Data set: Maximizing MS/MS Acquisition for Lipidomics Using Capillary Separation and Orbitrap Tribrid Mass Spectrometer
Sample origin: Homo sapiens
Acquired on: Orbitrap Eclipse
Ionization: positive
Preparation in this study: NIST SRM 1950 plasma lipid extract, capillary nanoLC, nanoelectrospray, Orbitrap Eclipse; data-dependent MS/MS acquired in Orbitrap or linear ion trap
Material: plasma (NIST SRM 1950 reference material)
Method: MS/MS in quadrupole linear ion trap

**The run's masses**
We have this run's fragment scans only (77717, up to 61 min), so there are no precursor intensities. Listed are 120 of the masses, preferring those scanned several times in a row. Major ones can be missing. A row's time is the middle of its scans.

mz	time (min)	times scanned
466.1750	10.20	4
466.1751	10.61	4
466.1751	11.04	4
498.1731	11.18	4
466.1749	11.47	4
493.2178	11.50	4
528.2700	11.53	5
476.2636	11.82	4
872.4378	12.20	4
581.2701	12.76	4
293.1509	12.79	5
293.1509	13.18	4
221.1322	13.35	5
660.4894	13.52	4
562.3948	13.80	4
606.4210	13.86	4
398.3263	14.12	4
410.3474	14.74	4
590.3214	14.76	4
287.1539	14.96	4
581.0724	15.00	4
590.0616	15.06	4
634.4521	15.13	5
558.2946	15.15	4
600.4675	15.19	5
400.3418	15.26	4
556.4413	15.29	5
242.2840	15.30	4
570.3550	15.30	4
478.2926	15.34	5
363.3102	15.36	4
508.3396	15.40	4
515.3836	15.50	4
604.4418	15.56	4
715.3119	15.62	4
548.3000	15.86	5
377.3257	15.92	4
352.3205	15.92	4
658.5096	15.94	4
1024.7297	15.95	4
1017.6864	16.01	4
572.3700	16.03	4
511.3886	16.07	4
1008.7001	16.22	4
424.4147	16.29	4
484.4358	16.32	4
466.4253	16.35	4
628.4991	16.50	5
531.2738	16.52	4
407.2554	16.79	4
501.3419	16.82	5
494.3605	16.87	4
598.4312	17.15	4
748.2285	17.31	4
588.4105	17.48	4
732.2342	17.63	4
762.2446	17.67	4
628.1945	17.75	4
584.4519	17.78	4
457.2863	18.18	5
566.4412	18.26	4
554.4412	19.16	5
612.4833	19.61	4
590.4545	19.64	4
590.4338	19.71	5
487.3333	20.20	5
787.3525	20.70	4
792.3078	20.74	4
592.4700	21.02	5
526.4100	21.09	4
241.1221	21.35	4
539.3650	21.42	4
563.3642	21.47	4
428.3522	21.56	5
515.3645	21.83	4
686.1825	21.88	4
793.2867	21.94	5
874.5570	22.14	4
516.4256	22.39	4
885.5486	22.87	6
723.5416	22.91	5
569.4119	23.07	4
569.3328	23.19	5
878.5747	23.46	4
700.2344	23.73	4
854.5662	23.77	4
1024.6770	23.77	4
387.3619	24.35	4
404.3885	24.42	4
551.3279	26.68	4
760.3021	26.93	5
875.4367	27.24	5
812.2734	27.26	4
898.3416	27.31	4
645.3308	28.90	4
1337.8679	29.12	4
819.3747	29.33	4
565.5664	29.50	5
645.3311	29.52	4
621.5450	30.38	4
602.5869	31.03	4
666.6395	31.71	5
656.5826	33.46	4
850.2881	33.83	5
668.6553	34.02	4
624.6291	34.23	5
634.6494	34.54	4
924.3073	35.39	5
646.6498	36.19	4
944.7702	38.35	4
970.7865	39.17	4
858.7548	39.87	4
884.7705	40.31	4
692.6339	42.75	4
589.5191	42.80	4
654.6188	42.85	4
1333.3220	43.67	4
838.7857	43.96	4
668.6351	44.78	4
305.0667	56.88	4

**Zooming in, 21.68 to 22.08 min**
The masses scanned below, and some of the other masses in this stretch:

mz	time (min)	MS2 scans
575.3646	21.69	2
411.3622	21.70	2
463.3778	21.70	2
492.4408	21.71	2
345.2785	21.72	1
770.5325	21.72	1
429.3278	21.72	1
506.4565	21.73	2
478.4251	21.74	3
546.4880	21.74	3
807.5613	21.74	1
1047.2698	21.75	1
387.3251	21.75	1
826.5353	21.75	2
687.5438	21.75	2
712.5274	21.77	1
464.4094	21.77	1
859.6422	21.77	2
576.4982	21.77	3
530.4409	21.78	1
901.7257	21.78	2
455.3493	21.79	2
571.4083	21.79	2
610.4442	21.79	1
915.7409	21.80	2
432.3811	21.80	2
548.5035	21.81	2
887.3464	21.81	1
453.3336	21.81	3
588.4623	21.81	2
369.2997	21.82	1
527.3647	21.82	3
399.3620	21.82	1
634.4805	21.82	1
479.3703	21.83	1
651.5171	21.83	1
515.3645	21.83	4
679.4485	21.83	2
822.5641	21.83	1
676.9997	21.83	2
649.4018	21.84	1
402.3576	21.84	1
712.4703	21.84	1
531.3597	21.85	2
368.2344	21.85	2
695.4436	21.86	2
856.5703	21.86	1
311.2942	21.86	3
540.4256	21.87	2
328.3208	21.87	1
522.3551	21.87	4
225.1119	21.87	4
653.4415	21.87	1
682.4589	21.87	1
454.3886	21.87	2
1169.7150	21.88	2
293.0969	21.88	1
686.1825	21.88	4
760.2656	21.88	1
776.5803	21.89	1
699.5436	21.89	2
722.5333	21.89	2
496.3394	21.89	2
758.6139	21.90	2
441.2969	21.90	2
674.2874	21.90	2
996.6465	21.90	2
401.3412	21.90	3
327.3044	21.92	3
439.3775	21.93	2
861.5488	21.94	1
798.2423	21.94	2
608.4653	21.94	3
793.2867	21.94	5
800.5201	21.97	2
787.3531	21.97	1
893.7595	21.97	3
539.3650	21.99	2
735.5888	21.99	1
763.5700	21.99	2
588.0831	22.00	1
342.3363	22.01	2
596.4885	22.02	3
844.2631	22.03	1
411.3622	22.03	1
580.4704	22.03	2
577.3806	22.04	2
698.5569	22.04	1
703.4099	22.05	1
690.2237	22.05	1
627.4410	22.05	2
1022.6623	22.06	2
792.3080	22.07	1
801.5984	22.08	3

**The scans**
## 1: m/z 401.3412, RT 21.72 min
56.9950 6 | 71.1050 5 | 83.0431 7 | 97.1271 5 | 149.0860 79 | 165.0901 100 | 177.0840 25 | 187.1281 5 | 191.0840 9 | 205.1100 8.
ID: Ion formula probably C27H45O2+.

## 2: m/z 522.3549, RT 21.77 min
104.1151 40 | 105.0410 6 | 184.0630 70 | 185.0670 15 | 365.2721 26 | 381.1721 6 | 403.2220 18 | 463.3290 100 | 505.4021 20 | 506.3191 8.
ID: Ion formula probably C26H53NO7P+. This scan alone may not settle the call. Much of the strong signal is not assigned to this ion.

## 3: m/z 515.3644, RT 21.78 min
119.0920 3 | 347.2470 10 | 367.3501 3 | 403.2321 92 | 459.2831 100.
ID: Ion formula probably C32H52O3P+. Much of the strong signal is not assigned to this ion.

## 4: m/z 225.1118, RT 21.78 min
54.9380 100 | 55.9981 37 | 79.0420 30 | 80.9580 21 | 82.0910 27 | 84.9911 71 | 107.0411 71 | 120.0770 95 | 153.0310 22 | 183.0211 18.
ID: Ion formula C12H17O4+; adduct and structure open. This scan alone may not settle the call. Much of the strong signal is not assigned to this ion.

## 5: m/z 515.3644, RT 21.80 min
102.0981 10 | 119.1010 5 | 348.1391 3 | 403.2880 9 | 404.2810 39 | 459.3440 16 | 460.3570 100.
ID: Ion formula C32H52O3P+; adduct and structure open. This scan alone may not settle the call. Much of the strong signal is not assigned to this ion.

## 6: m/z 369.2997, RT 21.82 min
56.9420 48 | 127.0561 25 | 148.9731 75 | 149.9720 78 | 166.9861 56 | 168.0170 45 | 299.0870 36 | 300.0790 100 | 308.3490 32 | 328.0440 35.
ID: Ion formula probably C22H41O4+. Much of the strong signal is not assigned to this ion.

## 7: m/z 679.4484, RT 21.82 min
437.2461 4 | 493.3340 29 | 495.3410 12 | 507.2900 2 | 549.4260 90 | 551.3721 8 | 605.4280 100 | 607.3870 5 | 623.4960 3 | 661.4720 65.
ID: Ion formula probably C42H64O5P+. This scan alone may not settle the call.

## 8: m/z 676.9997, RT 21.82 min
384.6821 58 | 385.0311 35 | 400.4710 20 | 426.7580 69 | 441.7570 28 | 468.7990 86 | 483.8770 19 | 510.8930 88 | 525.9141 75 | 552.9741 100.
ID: Likely inorganic or metal-containing ion.

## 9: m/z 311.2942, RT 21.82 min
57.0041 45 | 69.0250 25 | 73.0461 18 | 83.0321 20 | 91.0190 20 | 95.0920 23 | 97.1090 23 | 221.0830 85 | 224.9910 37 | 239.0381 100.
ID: Ion formula probably C20H39O2+. Much of the strong signal is not assigned to this ion.

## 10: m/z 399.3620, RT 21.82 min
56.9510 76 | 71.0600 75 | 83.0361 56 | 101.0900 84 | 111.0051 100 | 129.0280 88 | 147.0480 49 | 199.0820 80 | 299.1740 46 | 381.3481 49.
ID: Unknown.

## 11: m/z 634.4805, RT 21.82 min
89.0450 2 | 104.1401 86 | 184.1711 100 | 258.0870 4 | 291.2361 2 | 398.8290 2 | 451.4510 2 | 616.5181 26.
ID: Ion formula C34H69NO7P+; adduct and structure open. This scan alone may not settle the call.

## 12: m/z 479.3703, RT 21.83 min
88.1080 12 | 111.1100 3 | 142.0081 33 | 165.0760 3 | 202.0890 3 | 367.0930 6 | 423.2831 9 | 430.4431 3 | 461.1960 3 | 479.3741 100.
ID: No annotation.

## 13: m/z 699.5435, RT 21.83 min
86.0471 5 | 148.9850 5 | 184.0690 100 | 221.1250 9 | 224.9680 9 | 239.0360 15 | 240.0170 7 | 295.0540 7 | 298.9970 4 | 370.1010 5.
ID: Ion formula probably C39H76N2O6P+.

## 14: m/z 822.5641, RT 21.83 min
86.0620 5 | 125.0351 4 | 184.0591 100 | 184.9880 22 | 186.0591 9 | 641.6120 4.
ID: Likely formula C46H80NO9P ([M+H]+, ion C46H81NO9P+). Class: Glycerophospholipids. This scan alone may not settle the call.
Peaks:
184.0591 C8H10NO4+

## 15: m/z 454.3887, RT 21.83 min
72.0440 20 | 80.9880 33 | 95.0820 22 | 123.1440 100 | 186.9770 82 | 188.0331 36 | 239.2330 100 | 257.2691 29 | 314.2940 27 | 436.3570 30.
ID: Ion formula C27H52NO4+; adduct and structure open. This scan alone may not settle the call. Much of the strong signal is not assigned to this ion.

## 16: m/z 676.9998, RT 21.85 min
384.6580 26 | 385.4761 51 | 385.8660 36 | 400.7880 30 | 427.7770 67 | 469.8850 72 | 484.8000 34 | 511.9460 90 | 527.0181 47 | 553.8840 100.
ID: Likely inorganic or metal-containing ion.

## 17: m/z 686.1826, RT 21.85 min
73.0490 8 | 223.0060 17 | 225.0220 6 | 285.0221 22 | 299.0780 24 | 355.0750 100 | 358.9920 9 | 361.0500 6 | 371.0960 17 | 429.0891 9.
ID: Likely siloxane background ion. This scan alone may not settle the call.

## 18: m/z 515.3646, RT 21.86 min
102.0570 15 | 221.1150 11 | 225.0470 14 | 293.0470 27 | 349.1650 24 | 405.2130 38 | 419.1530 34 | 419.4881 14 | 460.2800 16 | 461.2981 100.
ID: Ion formula C32H52O3P+; adduct and structure open. This scan alone may not settle the call. Much of the strong signal is not assigned to this ion.

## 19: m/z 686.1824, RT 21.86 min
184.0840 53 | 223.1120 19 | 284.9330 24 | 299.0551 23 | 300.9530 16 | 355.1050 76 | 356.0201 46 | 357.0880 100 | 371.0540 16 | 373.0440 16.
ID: Likely siloxane background ion. This scan alone may not settle the call.

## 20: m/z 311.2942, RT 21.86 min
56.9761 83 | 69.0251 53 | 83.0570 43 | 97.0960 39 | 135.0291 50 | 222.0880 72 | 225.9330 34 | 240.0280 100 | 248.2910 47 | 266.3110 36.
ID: Ion formula probably C20H39O2+. Much of the strong signal is not assigned to this ion.

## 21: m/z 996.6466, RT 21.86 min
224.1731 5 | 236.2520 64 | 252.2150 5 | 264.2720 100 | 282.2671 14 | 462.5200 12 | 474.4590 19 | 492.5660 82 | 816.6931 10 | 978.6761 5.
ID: Ion formula probably C50H94NO18+.

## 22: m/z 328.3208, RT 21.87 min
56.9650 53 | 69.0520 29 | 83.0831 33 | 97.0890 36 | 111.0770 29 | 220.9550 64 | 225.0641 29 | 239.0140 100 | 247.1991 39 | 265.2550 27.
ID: Ion formula probably C20H42NO2+. Much of the strong signal is not assigned to this ion.

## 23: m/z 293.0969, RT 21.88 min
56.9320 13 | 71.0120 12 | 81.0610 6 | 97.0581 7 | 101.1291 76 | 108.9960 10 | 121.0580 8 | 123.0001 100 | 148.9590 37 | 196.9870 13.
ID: Unknown.

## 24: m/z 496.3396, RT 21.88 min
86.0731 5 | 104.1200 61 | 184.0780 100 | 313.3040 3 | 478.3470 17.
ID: Ion formula probably C24H51NO7P+. Much of the strong signal is not assigned to this ion.

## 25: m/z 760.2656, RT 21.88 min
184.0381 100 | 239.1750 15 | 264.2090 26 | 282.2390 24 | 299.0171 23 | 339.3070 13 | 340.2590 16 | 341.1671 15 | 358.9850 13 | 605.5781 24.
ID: Ion formula probably C33H46NO19+. This scan alone may not settle the call.
Peaks:
184.0381 C11H6NO2+

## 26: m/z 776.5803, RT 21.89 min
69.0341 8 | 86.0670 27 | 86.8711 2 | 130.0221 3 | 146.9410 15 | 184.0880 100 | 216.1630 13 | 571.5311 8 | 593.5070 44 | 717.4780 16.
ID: Ion formula probably C42H83NO9P+.
Peaks:
69.0341 C4H5O+

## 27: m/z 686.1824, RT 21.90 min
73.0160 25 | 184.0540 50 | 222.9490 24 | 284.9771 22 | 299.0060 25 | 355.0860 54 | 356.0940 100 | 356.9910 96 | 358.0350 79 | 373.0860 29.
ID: Likely siloxane background ion. This scan alone may not settle the call.

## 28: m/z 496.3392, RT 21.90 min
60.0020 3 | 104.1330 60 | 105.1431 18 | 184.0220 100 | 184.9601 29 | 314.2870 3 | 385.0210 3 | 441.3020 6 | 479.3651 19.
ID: Ion formula probably C24H51NO7P+. This scan alone may not settle the call. Much of the strong signal is not assigned to this ion.

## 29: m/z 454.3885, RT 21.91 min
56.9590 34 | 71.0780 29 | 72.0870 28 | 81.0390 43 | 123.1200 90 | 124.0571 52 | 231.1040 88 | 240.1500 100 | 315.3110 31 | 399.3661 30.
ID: Ion formula probably C27H52NO4+. Much of the strong signal is not assigned to this ion.

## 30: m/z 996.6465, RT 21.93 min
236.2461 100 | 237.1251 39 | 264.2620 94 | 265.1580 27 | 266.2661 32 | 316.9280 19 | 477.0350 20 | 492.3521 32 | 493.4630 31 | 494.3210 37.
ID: Ion formula probably C50H94NO18+. Much of the strong signal is not assigned to this ion.

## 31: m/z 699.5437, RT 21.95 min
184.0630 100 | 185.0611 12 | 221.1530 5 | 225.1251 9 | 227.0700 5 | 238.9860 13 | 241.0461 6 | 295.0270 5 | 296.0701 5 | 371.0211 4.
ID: A weak lead: SM 34:3;O2, C39H75N2O6P, [M+H]+. This scan alone may not settle the call.
Peaks:
184.0630 C11H8N2O+•
221.1530 C14H21O2+
225.1251 C9H22O4P+
227.0700 C14H11O3+

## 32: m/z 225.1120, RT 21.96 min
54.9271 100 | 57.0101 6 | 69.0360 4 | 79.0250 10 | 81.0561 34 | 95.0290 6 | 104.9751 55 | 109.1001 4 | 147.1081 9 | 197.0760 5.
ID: Ion formula C12H17O4+; adduct and structure open. This scan alone may not settle the call.

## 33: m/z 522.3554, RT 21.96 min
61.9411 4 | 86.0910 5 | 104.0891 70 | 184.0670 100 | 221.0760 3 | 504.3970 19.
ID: Ion formula probably C26H53NO7P+. Much of the strong signal is not assigned to this ion.

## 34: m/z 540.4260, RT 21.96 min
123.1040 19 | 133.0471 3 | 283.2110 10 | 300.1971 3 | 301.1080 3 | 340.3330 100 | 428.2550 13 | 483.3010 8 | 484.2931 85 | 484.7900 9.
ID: Ion formula probably C31H58NO6+.

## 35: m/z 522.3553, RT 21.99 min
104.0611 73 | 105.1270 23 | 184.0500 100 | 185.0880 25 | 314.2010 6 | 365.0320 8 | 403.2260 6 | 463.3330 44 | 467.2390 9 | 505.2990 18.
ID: Ion formula probably C26H53NO7P+. This scan alone may not settle the call.

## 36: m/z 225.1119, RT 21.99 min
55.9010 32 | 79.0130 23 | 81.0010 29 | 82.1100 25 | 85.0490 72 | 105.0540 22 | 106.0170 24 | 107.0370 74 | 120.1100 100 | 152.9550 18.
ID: Ion formula C12H17O4+; adduct and structure open. This scan alone may not settle the call. Much of the strong signal is not assigned to this ion.

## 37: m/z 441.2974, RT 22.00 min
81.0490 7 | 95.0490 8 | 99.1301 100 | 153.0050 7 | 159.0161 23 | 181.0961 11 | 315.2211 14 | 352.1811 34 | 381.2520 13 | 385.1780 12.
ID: Unassigned.

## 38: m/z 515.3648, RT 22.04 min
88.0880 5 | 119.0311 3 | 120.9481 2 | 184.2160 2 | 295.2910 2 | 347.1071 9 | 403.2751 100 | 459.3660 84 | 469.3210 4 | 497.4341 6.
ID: Likely formula C32H51O3P ([M+H]+, ion C32H52O3P+). Class: Benzene and substituted derivatives. This scan alone may not settle the call.
Possible structures for C32H51O3P [M+H]+ (probability):
Irgafos 38, CCOP(Oc1c(C)cc(C(C)(C)C)cc1C(C)(C)C)Oc1c(C)cc(C(C)(C)C)cc1C(C)(C)C 0.17
CCCCOP(Oc1ccc(C(C)(C)C)cc1C(C)(C)C)Oc1ccc(C(C)(C)C)cc1C(C)(C)C (in silico) 0.06
tert-butyl bis(2,4-ditert-butylphenyl) phosphite, CC(C)(C)OP(Oc1ccc(C(C)(C)C)cc1C(C)(C)C)Oc1ccc(C(C)(C)C)cc1C(C)(C)C 0.06
not listed 0.71

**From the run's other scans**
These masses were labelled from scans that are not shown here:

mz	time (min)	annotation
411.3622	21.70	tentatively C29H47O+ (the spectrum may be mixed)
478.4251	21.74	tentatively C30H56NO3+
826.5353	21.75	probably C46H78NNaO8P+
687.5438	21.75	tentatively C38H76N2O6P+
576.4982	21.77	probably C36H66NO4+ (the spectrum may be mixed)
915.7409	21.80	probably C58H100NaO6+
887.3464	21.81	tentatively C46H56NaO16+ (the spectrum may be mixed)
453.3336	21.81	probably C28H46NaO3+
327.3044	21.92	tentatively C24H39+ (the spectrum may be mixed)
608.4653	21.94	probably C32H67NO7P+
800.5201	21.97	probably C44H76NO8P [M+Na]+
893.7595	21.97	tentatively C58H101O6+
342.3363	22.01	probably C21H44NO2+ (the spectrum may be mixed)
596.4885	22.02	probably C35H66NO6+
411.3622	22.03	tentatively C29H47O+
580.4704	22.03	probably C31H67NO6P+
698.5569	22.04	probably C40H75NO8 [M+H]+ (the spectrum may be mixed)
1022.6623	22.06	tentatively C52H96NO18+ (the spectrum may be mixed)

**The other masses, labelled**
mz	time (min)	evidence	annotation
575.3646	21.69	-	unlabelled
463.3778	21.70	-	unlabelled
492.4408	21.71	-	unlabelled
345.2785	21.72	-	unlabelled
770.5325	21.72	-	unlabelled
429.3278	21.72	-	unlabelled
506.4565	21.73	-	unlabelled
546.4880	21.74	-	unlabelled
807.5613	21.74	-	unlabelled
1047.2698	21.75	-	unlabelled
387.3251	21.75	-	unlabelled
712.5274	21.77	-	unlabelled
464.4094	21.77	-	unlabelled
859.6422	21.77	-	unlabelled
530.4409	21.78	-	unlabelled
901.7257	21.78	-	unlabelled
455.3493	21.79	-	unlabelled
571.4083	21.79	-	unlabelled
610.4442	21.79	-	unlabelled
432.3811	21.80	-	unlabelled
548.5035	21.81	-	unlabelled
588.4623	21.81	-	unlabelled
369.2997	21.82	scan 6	tentatively C22H41O4+ (the spectrum may be mixed)
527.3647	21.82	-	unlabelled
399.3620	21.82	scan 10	unlabelled
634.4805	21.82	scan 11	probably C34H69NO7P+
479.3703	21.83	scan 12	unlabelled
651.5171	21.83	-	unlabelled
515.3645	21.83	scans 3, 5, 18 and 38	probably C32H51O3P [M+H]+
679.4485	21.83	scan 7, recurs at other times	tentatively C42H64O5P+ (perhaps background, or a peak's tail)
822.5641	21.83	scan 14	probably C46H80NO9P [M+H]+
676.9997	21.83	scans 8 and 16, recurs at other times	probably an inorganic or metal-containing ion (perhaps background, or a peak's tail)
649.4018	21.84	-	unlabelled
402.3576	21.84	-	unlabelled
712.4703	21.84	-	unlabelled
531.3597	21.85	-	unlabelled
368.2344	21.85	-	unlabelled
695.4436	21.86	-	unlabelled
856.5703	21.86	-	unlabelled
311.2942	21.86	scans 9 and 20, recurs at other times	tentatively C20H39O2+ (the spectrum may be mixed) (perhaps background, or a peak's tail)
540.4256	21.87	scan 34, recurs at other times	tentatively C31H58NO6+ (perhaps background, or a peak's tail)
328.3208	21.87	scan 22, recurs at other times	tentatively C20H42NO2+ (the spectrum may be mixed) (perhaps background, or a peak's tail)
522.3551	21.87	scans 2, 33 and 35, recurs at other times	tentatively C26H53NO7P+ (the spectrum may be mixed) (perhaps background, or a peak's tail)
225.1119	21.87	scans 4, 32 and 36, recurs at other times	probably C12H17O4+ (the spectrum may be mixed) (perhaps background, or a peak's tail)
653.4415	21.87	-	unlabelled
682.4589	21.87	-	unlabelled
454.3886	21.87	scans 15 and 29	probably C27H52NO4+ (the spectrum may be mixed)
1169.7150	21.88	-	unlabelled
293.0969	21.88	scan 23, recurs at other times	unlabelled (perhaps background, or a peak's tail)
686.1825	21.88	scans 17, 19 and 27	probably a siloxane background ion
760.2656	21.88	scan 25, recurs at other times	tentatively C33H46NO19+ (perhaps background, or a peak's tail)
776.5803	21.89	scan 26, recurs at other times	tentatively C42H83NO9P+ (perhaps background, or a peak's tail)
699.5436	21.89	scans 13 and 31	tentatively SM 34:3;O2, C39H75N2O6P [M+H]+
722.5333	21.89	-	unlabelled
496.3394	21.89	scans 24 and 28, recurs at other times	tentatively C24H51NO7P+ (the spectrum may be mixed) (perhaps background, or a peak's tail)
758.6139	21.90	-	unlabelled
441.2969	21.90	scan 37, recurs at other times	unlabelled (perhaps background, or a peak's tail)
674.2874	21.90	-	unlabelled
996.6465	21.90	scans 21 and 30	tentatively C50H94NO18+
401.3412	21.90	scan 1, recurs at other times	tentatively C27H45O2+ (perhaps background, or a peak's tail)
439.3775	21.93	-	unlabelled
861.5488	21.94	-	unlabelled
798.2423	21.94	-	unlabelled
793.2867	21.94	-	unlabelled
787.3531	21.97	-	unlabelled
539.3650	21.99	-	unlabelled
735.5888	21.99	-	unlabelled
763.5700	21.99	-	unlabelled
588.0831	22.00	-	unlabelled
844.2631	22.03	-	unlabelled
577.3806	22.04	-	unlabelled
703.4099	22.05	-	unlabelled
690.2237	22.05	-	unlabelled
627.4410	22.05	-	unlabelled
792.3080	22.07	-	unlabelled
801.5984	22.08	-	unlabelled